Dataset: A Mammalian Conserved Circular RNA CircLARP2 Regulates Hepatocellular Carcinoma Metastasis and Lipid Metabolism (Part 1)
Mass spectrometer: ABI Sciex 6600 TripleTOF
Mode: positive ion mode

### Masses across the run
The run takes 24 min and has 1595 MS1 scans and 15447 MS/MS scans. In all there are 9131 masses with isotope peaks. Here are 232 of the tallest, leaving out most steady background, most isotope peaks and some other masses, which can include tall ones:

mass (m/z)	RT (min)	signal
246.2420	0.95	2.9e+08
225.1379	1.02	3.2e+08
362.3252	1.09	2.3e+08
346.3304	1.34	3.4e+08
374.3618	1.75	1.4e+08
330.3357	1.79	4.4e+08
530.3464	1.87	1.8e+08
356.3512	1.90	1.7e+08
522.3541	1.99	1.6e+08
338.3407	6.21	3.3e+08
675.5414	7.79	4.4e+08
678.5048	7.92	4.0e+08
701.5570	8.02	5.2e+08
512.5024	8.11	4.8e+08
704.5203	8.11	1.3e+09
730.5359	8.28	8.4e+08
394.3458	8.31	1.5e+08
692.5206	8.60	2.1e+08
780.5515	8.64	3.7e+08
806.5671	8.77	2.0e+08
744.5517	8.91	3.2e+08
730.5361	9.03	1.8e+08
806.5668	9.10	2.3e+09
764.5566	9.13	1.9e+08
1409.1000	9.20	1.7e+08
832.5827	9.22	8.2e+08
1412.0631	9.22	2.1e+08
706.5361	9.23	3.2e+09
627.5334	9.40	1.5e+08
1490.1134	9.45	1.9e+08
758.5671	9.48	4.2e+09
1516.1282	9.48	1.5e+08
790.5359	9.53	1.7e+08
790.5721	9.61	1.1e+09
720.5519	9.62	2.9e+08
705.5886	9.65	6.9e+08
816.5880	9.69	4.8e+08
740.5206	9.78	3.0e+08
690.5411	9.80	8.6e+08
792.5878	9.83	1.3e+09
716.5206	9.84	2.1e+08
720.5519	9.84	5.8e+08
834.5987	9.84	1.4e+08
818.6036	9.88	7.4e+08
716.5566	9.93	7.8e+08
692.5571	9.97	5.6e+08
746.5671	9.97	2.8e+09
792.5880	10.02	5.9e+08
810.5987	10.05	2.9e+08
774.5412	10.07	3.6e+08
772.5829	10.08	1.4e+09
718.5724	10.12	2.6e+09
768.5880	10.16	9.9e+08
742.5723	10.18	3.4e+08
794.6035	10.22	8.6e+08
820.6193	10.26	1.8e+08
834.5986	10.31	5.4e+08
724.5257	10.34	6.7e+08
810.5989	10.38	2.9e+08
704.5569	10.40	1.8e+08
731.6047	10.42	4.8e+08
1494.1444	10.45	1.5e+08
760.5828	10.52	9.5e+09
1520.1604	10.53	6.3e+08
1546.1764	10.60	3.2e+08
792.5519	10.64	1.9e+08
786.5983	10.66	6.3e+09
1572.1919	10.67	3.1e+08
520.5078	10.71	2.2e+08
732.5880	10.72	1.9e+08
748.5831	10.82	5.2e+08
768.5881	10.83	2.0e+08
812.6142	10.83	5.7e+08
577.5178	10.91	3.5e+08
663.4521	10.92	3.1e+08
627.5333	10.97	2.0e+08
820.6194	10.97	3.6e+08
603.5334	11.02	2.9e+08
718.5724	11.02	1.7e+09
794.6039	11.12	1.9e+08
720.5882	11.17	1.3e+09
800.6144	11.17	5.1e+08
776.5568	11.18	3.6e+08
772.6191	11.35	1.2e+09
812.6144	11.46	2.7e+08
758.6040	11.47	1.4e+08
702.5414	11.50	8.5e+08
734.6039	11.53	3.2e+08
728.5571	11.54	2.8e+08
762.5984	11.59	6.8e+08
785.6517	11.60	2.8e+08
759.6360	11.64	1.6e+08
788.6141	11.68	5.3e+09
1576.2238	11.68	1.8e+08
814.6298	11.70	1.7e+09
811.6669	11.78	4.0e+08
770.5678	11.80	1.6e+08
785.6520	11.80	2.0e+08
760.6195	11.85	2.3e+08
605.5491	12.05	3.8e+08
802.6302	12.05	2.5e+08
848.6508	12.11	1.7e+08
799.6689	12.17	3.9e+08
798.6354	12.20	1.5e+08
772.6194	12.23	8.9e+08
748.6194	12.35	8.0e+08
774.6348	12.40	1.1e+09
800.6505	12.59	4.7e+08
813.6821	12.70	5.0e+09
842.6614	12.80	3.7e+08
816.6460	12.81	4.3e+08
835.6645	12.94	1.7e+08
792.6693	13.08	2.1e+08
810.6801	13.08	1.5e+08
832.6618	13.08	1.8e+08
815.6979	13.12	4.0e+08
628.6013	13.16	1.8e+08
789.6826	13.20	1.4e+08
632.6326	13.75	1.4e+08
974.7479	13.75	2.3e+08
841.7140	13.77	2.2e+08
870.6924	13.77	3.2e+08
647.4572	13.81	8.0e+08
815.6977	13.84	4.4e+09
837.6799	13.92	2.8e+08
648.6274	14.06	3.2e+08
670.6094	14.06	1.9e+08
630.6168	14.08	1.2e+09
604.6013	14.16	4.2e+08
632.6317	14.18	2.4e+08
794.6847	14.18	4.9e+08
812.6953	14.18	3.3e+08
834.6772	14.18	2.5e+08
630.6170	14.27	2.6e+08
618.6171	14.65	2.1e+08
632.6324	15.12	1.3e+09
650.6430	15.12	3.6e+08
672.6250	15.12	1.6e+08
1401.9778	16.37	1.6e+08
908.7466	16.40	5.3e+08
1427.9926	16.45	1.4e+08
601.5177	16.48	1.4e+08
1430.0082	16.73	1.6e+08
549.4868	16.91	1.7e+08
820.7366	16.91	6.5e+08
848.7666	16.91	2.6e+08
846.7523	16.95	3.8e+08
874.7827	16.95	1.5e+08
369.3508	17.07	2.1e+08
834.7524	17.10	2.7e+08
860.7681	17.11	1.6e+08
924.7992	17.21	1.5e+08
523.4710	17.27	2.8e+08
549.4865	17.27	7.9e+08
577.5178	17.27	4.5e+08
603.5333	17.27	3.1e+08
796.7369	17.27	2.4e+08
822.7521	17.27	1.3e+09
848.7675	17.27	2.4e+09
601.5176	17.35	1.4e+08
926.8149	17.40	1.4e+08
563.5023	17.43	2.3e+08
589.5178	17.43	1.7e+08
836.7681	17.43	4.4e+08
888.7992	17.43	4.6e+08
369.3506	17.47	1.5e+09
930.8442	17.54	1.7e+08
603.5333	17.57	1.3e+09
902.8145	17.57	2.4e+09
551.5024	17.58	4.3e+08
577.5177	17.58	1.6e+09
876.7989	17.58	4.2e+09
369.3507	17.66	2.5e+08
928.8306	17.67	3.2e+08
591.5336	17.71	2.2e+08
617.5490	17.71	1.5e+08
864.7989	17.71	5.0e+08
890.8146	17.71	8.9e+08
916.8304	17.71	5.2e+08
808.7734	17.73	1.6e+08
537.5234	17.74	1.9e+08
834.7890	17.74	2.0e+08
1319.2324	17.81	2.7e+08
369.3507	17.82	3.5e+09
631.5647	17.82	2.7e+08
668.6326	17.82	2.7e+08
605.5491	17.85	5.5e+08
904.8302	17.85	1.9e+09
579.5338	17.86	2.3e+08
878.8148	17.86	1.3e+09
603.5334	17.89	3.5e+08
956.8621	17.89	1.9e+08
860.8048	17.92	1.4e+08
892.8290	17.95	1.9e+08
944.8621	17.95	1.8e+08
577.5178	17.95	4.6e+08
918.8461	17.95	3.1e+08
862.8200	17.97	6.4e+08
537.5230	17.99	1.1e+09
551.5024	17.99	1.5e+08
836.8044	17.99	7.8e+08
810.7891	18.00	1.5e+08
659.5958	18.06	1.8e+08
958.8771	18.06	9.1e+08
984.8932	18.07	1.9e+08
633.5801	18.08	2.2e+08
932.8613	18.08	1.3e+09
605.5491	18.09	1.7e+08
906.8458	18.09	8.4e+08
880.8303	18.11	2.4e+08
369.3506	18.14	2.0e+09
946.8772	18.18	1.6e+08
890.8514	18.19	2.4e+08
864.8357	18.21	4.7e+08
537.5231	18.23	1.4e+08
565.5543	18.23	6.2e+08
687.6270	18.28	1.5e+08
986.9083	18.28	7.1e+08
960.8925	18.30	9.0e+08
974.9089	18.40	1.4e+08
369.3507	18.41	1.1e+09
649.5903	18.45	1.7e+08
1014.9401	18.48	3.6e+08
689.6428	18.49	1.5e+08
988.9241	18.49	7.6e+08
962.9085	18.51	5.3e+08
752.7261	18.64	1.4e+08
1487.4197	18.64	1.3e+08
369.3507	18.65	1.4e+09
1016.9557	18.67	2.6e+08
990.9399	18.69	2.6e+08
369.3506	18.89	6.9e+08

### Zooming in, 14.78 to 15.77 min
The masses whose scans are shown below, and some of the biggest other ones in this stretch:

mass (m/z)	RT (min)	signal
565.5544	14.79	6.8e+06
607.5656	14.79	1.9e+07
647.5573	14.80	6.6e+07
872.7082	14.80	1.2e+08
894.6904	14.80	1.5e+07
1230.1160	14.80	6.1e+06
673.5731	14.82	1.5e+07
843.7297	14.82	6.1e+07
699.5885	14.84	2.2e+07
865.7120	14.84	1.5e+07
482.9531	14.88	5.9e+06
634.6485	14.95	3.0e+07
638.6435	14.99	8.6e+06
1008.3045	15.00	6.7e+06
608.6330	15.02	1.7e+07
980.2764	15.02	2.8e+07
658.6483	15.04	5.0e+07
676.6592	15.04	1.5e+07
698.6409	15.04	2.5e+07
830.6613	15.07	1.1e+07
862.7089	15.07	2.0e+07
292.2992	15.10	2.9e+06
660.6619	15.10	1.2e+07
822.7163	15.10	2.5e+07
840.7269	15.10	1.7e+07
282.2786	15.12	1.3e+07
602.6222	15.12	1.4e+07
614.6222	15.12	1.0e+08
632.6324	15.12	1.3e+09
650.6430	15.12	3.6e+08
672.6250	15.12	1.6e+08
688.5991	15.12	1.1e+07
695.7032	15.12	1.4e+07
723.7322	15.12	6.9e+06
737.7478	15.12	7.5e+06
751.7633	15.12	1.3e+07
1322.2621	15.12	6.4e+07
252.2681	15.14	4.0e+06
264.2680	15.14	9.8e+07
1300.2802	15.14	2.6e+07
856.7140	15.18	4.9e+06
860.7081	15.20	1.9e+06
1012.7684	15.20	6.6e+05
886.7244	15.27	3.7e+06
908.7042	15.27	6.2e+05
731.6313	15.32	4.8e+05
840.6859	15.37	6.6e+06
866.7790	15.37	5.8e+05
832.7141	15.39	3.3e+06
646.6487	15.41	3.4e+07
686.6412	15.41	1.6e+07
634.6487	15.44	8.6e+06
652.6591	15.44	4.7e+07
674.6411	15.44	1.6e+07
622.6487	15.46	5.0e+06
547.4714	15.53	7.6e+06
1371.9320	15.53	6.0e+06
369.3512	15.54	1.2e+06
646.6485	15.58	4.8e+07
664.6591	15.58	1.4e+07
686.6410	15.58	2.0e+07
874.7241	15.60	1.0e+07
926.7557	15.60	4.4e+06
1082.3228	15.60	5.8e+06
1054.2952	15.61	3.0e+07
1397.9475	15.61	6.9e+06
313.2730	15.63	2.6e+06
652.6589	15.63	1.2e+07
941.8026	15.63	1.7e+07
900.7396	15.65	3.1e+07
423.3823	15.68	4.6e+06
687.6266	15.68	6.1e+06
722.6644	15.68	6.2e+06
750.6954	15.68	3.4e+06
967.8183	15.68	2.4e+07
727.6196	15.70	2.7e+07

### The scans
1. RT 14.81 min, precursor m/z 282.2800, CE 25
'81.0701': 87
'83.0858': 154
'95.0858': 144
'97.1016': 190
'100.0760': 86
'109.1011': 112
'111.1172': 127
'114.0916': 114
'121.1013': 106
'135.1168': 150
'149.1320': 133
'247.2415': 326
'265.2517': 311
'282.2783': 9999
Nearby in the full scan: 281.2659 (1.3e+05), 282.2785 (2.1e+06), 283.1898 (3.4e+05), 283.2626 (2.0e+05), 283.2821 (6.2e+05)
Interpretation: Small ions: 114.0916 C6H12NO+, 111.1172 C8H15+, 109.1011 C8H13+, 100.0760 C5H10NO+, 97.1016 C7H13+, 95.0858 C7H11+, 83.0858 C6H11+, 81.0701 C6H9+.

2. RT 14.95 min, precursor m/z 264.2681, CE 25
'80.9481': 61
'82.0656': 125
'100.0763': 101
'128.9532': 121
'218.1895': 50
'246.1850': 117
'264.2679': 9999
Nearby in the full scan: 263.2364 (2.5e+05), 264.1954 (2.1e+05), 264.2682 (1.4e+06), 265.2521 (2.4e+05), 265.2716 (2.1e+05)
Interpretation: Ion formula C18H34N+; adduct and structure open. Another ion of the same compound would help confirm this.

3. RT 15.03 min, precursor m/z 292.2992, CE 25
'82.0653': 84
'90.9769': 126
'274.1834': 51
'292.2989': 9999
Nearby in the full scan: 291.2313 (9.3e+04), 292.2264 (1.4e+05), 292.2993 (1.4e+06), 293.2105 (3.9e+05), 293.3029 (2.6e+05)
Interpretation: Ion formula probably C20H38N+. Another ion of the same compound would help confirm this.

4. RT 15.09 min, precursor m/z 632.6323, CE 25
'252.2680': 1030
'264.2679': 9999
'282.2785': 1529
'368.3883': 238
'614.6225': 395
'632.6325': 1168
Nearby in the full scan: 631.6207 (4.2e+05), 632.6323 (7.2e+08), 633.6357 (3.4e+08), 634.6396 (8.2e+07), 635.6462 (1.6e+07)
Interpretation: Ion formula C42H82NO2+; adduct and structure open. Likely class: Sphingolipids.
Peak assignments:
m/z 252.2680 C17H34N+
m/z 264.2679 C18H34N+
m/z 282.2785 C18H36NO+
m/z 632.6325 C42H82NO2+ precursor

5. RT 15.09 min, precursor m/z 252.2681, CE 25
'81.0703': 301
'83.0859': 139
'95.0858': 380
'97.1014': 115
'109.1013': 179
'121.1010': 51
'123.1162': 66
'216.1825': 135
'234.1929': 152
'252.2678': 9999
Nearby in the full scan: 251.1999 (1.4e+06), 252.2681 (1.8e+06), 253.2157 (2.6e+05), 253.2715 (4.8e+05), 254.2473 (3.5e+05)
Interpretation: Comes out with scan 4, which has this ion among its fragments, so it may be a piece formed before the scan. Going by this scan only: Ion formula C17H34N+; adduct and structure open.
Peak assignments:
m/z 81.0703 C6H9+
m/z 83.0859 C6H11+
m/z 95.0858 C7H11+
m/z 97.1014 C7H13+
m/z 109.1013 C8H13+
m/z 121.1010 C9H13+
m/z 123.1162 C9H15+
m/z 252.2678 C17H34N+ precursor

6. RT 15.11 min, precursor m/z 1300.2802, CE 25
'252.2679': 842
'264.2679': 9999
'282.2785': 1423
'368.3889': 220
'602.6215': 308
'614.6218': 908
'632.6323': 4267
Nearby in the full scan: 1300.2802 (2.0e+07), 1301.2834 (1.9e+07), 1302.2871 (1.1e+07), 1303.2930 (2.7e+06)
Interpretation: Ion formula C84H167N2O6+; adduct and structure open. Likely class: Sphingolipids.
Peak assignments:
m/z 252.2679 C17H34N+
m/z 264.2679 C18H34N+
m/z 282.2785 C18H36NO+

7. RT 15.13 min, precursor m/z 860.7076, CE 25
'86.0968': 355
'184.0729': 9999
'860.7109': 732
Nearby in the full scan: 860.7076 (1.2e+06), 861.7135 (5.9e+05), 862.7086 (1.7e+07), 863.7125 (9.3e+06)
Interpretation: Ion formula C49H99NO8P+; adduct and structure open.
Peak assignments:
m/z 184.0729 C5H15NO4P+
m/z 860.7109 C49H99NO8P+ precursor

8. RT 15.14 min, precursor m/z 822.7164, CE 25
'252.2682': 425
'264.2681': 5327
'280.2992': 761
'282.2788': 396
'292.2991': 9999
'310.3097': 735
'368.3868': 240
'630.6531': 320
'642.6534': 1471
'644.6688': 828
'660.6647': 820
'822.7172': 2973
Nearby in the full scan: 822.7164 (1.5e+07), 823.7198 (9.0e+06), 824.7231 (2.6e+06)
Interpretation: Likely formula C50H97NO8 ([M+H-H2O]+, ion C50H96NO7+).
Peak assignments:
m/z 252.2682 C17H34N+
m/z 264.2681 C18H34N+
m/z 280.2992 C19H38N+
m/z 292.2991 C20H38N+
m/z 310.3097 C20H40NO+
m/z 642.6534 C44H84NO+
m/z 644.6688 C44H86NO+
m/z 660.6647 C44H86NO2+
m/z 822.7172 C50H96NO7+ precursor

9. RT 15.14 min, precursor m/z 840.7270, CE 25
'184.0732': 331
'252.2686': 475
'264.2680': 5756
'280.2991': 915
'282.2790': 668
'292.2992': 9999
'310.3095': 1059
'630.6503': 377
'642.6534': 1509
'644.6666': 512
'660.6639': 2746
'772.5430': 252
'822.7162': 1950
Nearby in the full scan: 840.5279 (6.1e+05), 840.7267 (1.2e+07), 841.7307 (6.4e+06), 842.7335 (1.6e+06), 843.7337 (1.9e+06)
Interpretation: Comes out with scan 8, and the two masses fit one molecule, C50H97NO8, as [M+H-H2O]+ there and [M+H]+ here. hexosylceramide; HexCer 44:1;O2; C50H97NO8; [M+H]+.
Peak assignments:
m/z 252.2686 C17H34N+
m/z 264.2680 C18H34N+
m/z 280.2991 C19H38N+
m/z 282.2790 C18H36NO+
m/z 292.2992 C20H38N+
m/z 642.6534 C44H84NO+
m/z 660.6639 C44H86NO2+
m/z 822.7162 C50H96NO7+ (loss of H2O)

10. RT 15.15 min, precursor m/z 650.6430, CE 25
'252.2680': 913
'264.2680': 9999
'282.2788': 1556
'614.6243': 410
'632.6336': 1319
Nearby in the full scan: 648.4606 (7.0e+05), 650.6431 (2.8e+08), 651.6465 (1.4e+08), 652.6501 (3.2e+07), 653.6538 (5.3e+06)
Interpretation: Fragments are those of a ceramide. Mass fits Cer 18:1;O2/24:0, C42H83NO3, as [M+H]+.
Peak assignments:
m/z 252.2680 C17H34N+
m/z 264.2680 C18H34N+
m/z 282.2788 C18H36NO+
m/z 614.6243 C42H80NO+ (loss of 2 H2O)
m/z 632.6336 C42H82NO2+ (loss of H2O)

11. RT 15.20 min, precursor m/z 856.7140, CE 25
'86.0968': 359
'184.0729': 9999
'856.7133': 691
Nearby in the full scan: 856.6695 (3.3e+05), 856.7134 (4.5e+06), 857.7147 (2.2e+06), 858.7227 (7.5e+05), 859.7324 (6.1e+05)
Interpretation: Likely formula C50H98NO7P ([M+H]+, ion C50H99NO7P+).
Peak assignments:
m/z 184.0729 C5H15NO4P+
m/z 856.7133 C50H99NO7P+ precursor

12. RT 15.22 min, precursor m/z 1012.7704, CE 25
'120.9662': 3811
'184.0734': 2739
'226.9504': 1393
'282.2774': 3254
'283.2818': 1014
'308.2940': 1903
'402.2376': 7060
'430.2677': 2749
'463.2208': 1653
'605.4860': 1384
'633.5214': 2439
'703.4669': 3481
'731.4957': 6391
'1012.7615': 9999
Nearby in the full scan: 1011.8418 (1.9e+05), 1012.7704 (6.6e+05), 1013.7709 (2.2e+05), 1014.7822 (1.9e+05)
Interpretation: Not annotated.

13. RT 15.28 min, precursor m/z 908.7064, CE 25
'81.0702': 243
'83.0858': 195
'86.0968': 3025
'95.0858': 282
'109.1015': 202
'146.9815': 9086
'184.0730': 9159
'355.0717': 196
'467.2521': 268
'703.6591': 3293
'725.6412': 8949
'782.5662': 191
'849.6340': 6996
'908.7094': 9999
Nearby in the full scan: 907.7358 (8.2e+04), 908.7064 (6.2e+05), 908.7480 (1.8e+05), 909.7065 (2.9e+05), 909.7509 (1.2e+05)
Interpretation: Ion formula C51H100NNaO8P+; adduct and structure open. Another ion of the same compound would help confirm this.
Peak assignments:
m/z 86.0968 C5H12N+
m/z 146.9815 C2H5NaO4P+
m/z 725.6412 C46H86NaO4+
m/z 849.6340 C48H91NaO8P+ (loss of C3H9N)
m/z 908.7094 C51H100NNaO8P+ precursor

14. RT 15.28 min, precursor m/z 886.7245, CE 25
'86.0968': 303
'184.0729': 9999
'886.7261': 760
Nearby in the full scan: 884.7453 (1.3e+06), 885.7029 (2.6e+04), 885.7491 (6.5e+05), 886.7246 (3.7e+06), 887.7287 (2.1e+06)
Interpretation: [M+H]+ of PC 43:1, C51H100NO8P.
Peak assignments:
m/z 184.0729 C5H15NO4P+
m/z 886.7261 C51H101NO8P+ precursor

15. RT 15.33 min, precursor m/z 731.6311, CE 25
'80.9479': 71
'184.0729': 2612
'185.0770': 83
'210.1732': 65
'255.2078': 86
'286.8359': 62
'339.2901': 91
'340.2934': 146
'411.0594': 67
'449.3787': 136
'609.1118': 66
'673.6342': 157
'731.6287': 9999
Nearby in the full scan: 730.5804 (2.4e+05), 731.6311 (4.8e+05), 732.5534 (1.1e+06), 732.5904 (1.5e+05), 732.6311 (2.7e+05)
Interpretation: Candidate ion formulas, none certain: C43H88O6P+ 0.17.

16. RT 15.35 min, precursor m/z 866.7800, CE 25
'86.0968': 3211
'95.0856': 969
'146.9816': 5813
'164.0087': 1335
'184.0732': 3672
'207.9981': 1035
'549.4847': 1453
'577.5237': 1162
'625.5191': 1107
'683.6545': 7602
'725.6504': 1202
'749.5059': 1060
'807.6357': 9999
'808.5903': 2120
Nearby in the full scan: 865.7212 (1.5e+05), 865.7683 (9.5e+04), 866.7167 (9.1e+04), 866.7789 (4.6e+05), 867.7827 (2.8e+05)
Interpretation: Small ions: 95.0856 C7H11+, 86.0968 C5H12N+.

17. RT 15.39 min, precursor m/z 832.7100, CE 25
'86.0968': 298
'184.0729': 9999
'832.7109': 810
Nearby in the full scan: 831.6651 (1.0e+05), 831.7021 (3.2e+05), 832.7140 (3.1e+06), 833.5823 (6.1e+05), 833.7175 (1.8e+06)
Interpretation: [M+H]+ of PC O-40:0, C48H98NO7P.
Peak assignments:
m/z 184.0729 C5H15NO4P+
m/z 832.7109 C48H99NO7P+ precursor

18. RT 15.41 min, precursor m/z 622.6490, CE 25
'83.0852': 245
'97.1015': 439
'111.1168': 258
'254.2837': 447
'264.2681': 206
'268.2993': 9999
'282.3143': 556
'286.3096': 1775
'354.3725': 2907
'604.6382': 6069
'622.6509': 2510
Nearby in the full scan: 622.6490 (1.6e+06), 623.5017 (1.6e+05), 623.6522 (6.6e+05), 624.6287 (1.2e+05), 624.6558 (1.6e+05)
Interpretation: Likely formula C41H83NO2 ([M+H]+, ion C41H84NO2+). Likely class: Fatty Acyls.
Chance of each structure for C41H83NO2 [M+H]+:
CCCCCCCCCCCCCCCCCCCCCCC(=O)NC(C)C(O)CCCCCCCCCCCCCCC (in silico) 19%
other 81%
Peak assignments:
m/z 97.1015 C7H13+
m/z 254.2837 C17H36N+
m/z 268.2993 C18H38N+
m/z 286.3096 C18H40NO+
m/z 354.3725 C23H48NO+
m/z 604.6382 C41H82NO+ (loss of H2O)
m/z 622.6509 C41H84NO2+ precursor

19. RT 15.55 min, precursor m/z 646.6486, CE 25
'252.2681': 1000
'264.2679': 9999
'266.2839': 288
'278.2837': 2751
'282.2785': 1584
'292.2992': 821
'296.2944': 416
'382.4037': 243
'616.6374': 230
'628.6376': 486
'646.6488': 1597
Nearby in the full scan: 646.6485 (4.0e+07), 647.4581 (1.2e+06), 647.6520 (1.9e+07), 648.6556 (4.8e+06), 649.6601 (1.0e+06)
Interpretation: Ion formula C43H84NO2+; adduct and structure open. Likely class: Sphingolipids.
Peak assignments:
m/z 252.2681 C17H34N+
m/z 264.2679 C18H34N+
m/z 278.2837 C19H36N+
m/z 282.2785 C18H36NO+
m/z 292.2992 C20H38N+
m/z 296.2944 C19H38NO+
m/z 628.6376 C43H82NO+ (loss of H2O)
m/z 646.6488 C43H84NO2+ precursor

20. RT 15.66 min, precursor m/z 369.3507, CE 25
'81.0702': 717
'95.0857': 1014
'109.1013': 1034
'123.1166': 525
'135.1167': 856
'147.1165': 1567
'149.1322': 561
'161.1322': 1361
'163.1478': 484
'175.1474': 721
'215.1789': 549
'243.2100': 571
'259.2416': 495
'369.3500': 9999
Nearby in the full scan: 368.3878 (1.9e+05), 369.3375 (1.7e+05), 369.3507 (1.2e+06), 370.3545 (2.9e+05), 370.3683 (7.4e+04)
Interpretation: Ion formula C27H45+; adduct and structure open. Likely class: Steroids and steroid derivatives. Possibly formed in the source.
Peak assignments:
m/z 81.0702 C6H9+
m/z 95.0857 C7H11+
m/z 109.1013 C8H13+
m/z 123.1166 C9H15+
m/z 135.1167 C10H15+
m/z 147.1165 C11H15+
m/z 149.1322 C11H17+
m/z 161.1322 C12H17+
m/z 163.1478 C12H19+
m/z 175.1474 C13H19+
m/z 215.1789 C16H23+
m/z 243.2100 C18H27+
m/z 259.2416 C19H31+
m/z 369.3500 C27H45+ precursor

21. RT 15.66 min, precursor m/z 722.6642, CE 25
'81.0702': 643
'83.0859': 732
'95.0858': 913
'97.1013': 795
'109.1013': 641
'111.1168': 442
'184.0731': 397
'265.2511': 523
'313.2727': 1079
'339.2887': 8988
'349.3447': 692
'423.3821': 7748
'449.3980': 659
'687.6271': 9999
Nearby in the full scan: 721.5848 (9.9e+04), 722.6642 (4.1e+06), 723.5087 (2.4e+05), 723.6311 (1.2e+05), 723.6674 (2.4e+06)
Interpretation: Level 3: DG 18:1_24:1 | C45H84O5 | [M+NH4]+.
Peak assignments:
m/z 81.0702 C6H9+
m/z 83.0859 C6H11+
m/z 95.0858 C7H11+
m/z 97.1013 C7H13+
m/z 109.1013 C8H13+
m/z 111.1168 C8H15+
m/z 339.2887 C21H39O3+
m/z 449.3980 C29H53O3+
m/z 687.6271 C45H83O4+ (loss of H2O + NH3)

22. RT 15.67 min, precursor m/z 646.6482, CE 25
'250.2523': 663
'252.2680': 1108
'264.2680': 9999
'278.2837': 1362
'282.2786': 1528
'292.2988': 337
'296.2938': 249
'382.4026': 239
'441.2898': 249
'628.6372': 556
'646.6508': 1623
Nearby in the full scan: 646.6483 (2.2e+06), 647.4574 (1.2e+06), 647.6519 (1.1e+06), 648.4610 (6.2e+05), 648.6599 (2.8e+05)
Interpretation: [M+H-H2O]+ of Cer 18:1;O2/25:0, C43H85NO3 (rule-based lipid annotation).
Peak assignments:
m/z 250.2523 C17H32N+
m/z 252.2680 C17H34N+
m/z 264.2680 C18H34N+
m/z 278.2837 C19H36N+
m/z 282.2786 C18H36NO+
m/z 646.6508 C43H84NO2+ precursor

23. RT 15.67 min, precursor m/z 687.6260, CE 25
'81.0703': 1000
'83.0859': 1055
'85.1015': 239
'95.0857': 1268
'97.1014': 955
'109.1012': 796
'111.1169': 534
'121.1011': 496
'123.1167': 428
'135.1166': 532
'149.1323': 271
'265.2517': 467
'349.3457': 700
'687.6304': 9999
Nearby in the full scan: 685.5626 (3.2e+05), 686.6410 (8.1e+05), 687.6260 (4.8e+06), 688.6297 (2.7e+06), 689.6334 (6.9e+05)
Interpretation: Elutes with scan 21, and the two masses fit one molecule, C45H84O5, as [M+NH4]+ there and [M+H-H2O]+ here. The ion is then C45H83O4+.
Peak assignments:
m/z 81.0703 C6H9+
m/z 83.0859 C6H11+
m/z 85.1015 C6H13+
m/z 95.0857 C7H11+
m/z 97.1014 C7H13+
m/z 109.1012 C8H13+
m/z 111.1169 C8H15+
m/z 121.1011 C9H13+
m/z 123.1167 C9H15+
m/z 135.1166 C10H15+
m/z 149.1323 C11H17+
m/z 349.3457 C24H45O+
m/z 687.6304 C45H83O4+ precursor

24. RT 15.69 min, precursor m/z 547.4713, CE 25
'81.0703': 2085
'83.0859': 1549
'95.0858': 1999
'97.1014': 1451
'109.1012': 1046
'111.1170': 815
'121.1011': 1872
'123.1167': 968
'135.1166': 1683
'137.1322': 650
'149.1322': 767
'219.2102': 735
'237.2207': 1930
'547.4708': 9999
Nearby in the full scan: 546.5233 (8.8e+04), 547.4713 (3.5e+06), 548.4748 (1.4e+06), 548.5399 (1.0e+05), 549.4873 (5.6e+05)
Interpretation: Ion formula C35H63O4+; adduct and structure open.
Peak assignments:
m/z 81.0703 C6H9+
m/z 83.0859 C6H11+
m/z 95.0858 C7H11+
m/z 97.1014 C7H13+
m/z 109.1012 C8H13+
m/z 111.1170 C8H15+
m/z 121.1011 C9H13+
m/z 123.1167 C9H15+
m/z 135.1166 C10H15+
m/z 137.1322 C10H17+
m/z 149.1322 C11H17+
m/z 219.2102 C16H27+
m/z 237.2207 C16H29O+
m/z 547.4708 C35H63O4+ precursor

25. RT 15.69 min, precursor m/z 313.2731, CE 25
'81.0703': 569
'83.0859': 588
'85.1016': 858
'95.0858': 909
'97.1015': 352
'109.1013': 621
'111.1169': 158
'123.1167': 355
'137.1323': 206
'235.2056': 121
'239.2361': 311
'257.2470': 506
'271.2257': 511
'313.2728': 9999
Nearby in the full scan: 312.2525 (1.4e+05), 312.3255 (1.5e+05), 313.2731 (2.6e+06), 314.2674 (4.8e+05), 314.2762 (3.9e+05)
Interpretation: Ion formula C19H37O3+; adduct and structure open.
Peak assignments:
m/z 81.0703 C6H9+
m/z 83.0859 C6H11+
m/z 85.1016 C6H13+
m/z 95.0858 C7H11+
m/z 97.1015 C7H13+
m/z 109.1013 C8H13+
m/z 111.1169 C8H15+
m/z 123.1167 C9H15+
m/z 137.1323 C10H17+
m/z 235.2056 C16H27O+
m/z 239.2361 C16H31O+ (loss of C3H6O2)
m/z 257.2470 C16H33O2+ (loss of C3H4O)
m/z 313.2728 C19H37O3+ precursor

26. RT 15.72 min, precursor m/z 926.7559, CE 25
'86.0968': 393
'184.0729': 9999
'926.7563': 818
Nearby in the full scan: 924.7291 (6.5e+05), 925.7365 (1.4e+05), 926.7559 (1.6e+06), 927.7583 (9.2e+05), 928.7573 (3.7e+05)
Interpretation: [M+H]+ of PC 46:2, C54H104NO8P.
Peak assignments:
m/z 184.0729 C5H15NO4P+
m/z 926.7563 C54H105NO8P+ precursor

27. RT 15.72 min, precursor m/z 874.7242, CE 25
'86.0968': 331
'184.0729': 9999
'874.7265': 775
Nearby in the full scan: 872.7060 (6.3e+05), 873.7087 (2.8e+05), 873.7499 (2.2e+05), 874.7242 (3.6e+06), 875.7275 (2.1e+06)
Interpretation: Likely formula C50H100NO8P ([M+H]+, ion C50H101NO8P+). Likely class: Glycerophospholipids.
Peak assignments:
m/z 184.0729 C5H15NO4P+
m/z 874.7265 C50H101NO8P+ precursor

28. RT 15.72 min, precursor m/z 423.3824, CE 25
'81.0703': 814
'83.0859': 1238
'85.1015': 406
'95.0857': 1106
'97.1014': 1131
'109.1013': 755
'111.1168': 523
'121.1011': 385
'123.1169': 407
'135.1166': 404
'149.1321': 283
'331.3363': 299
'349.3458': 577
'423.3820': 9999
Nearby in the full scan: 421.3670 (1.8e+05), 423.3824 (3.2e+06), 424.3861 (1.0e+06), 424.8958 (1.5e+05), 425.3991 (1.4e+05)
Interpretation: Ion formula C27H51O3+; adduct and structure open. Likely class: Glycerolipids.
Peak assignments:
m/z 81.0703 C6H9+
m/z 83.0859 C6H11+
m/z 85.1015 C6H13+
m/z 95.0857 C7H11+
m/z 97.1014 C7H13+
m/z 109.1013 C8H13+
m/z 111.1168 C8H15+
m/z 121.1011 C9H13+
m/z 123.1169 C9H15+
m/z 135.1166 C10H15+
m/z 149.1321 C11H17+
m/z 331.3363 C24H43+ (loss of C3H8O3)
m/z 349.3458 C24H45O+ (loss of C3H6O2)
m/z 423.3820 C27H51O3+ precursor

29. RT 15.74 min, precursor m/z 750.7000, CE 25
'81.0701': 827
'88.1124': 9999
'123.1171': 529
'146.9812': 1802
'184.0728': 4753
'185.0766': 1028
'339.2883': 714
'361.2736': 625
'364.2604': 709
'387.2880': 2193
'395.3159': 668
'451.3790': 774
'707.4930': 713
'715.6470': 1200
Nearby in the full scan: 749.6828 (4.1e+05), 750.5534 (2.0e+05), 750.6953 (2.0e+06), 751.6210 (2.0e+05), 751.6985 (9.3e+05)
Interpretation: Small ions: 123.1171 C9H15+, 88.1124 C5H14N+, 81.0701 C6H9+.

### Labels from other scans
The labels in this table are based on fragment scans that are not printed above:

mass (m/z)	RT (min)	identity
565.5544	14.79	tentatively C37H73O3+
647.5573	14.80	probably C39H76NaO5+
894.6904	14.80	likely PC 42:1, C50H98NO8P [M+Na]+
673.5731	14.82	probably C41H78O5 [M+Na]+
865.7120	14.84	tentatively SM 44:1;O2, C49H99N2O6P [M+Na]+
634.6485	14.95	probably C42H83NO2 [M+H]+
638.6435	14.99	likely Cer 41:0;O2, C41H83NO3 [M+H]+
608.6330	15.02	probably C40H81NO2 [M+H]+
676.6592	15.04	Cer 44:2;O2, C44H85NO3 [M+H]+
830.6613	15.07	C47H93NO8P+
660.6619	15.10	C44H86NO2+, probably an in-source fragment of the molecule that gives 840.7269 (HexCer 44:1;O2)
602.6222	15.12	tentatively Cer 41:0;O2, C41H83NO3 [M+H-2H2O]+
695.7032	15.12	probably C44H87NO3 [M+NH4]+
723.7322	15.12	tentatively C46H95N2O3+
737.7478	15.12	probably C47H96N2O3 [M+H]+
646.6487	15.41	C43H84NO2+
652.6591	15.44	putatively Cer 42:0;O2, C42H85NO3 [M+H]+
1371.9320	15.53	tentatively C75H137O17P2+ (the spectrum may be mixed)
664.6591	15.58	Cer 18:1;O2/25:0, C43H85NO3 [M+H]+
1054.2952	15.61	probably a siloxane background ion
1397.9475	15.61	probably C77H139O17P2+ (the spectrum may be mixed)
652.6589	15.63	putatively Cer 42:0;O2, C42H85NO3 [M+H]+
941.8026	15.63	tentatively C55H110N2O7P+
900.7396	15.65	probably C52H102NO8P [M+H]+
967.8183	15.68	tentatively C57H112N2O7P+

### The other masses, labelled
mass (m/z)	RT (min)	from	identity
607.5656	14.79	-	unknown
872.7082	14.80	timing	probably [M+H]+ of the molecule that gives 894.6904 (likely PC 42:1)
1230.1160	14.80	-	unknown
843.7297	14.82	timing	probably [M+H]+ of the molecule that gives 865.7120 (tentatively SM 44:1;O2)
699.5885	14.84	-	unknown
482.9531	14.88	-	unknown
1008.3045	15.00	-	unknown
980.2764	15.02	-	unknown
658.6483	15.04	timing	probably [M+H-H2O]+ of the molecule that gives 676.6592 (Cer 44:2;O2)
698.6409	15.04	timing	probably [M+Na]+ of the molecule that gives 676.6592 (Cer 44:2;O2)
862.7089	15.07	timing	probably [M+Na]+ of the molecule that gives 840.7269 (HexCer 44:1;O2)
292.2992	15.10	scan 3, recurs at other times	tentatively C20H38N+ (perhaps background, or a peak's tail)
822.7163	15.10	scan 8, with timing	probably [M+H-H2O]+ of the molecule that gives 840.7269 (HexCer 44:1;O2)
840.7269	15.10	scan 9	HexCer 44:1;O2, C50H97NO8 [M+H]+
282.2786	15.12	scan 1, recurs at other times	unknown (perhaps background, or a peak's tail)
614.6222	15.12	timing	probably [M+H-2H2O]+ of the molecule that gives 650.6430 (Cer 18:1;O2/24:0)
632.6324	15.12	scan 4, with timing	probably [M+H-H2O]+ of the molecule that gives 650.6430 (Cer 18:1;O2/24:0)
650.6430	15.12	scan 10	Cer 18:1;O2/24:0, C42H83NO3 [M+H]+
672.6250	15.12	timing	probably [M+Na]+ of the molecule that gives 650.6430 (Cer 18:1;O2/24:0)
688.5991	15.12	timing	probably [M+K]+ of the molecule that gives 650.6430 (Cer 18:1;O2/24:0)
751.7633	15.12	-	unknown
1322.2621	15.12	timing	probably [2M+Na]+ of the molecule that gives 650.6430 (Cer 18:1;O2/24:0)
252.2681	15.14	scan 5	C17H34N+
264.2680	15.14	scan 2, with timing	C18H34N+, probably an in-source fragment of the molecule that gives 650.6430 (Cer 18:1;O2/24:0)
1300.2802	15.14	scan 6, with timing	probably [2M+H]+ of the molecule that gives 650.6430 (Cer 18:1;O2/24:0)
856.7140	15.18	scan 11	probably C50H98NO7P [M+H]+
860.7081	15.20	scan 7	C49H99NO8P+
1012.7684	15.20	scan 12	unknown
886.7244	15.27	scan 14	PC 43:1, C51H100NO8P [M+H]+
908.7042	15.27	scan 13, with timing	probably [M+Na]+ of the molecule that gives 886.7244 (PC 43:1)
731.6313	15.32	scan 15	unknown
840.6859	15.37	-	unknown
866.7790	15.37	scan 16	unknown
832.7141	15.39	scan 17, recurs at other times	PC O-40:0, C48H98NO7P [M+H]+ (perhaps background, or a peak's tail)
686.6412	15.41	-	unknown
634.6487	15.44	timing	probably [M+H-H2O]+ of the molecule that gives 652.6591 (putatively Cer 42:0;O2)
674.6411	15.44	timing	probably [M+Na]+ of the molecule that gives 652.6591 (putatively Cer 42:0;O2)
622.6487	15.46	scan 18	probably C41H83NO2 [M+H]+
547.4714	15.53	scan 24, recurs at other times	C35H63O4+ (perhaps background, or a peak's tail)
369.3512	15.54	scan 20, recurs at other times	C27H45+ (perhaps background, or a peak's tail)
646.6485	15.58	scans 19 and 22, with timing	probably [M+H-H2O]+ of the molecule that gives 664.6591 (Cer 18:1;O2/25:0)
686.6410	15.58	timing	probably [M+Na]+ of the molecule that gives 664.6591 (Cer 18:1;O2/25:0)
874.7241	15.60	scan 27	probably C50H100NO8P [M+H]+
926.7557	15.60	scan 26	PC 46:2, C54H104NO8P [M+H]+
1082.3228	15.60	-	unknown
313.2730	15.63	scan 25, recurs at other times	C19H37O3+ (perhaps background, or a peak's tail)
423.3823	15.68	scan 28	C27H51O3+
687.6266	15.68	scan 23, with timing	probably [M+H-H2O]+ of the molecule that gives 722.6644 (DG 18:1_24:1)
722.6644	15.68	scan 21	DG 18:1_24:1, C45H84O5 [M+NH4]+
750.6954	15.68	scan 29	unknown
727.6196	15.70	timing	probably [M+Na]+ of the molecule that gives 722.6644 (DG 18:1_24:1)

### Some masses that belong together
- At 14.80 min, 2 masses probably come from one molecule, likely PC 42:1 (C50H98NO8P): 894.6904 [M+Na]+ and 872.7082 [M+H]+.
- At 14.84 min, 2 masses probably come from one molecule, tentatively SM 44:1;O2 (C49H99N2O6P): 865.7120 [M+Na]+ and 843.7297 [M+H]+.
- At 15.04 min, 3 masses probably come from one molecule, Cer 44:2;O2 (C44H85NO3): 676.6592 [M+H]+, 698.6409 [M+Na]+ and 658.6483 [M+H-H2O]+.
- At 15.10 min, 4 masses probably come from one molecule, HexCer 44:1;O2 (C50H97NO8): 840.7269 [M+H]+, 862.7089 [M+Na]+, 822.7163 [M+H-H2O]+ and 660.6619 fragment.
- At 15.12 min, 8 masses probably come from one molecule, Cer 18:1;O2/24:0 (C42H83NO3): 650.6430 [M+H]+, 672.6250 [M+Na]+, 688.5991 [M+K]+, 632.6324 [M+H-H2O]+, 614.6222 [M+H-2H2O]+, 1300.2802 [2M+H]+, 1322.2621 [2M+Na]+ and 264.2680 fragment.
- At 15.27 min, 2 masses probably come from one molecule, PC 43:1 (C51H100NO8P): 886.7244 [M+H]+ and 908.7042 [M+Na]+.
- At 15.44 min, 3 masses probably come from one molecule, putatively Cer 42:0;O2 (C42H85NO3): 652.6591 [M+H]+, 674.6411 [M+Na]+ and 634.6487 [M+H-H2O]+.
- At 15.58 min, 3 masses probably come from one molecule, Cer 18:1;O2/25:0 (C43H85NO3): 664.6591 [M+H]+, 686.6410 [M+Na]+ and 646.6485 [M+H-H2O]+.
- At 15.68 min, 3 masses probably come from one molecule, DG 18:1_24:1 (C45H84O5): 722.6644 [M+NH4]+, 727.6196 [M+Na]+ and 687.6266 [M+H-H2O]+.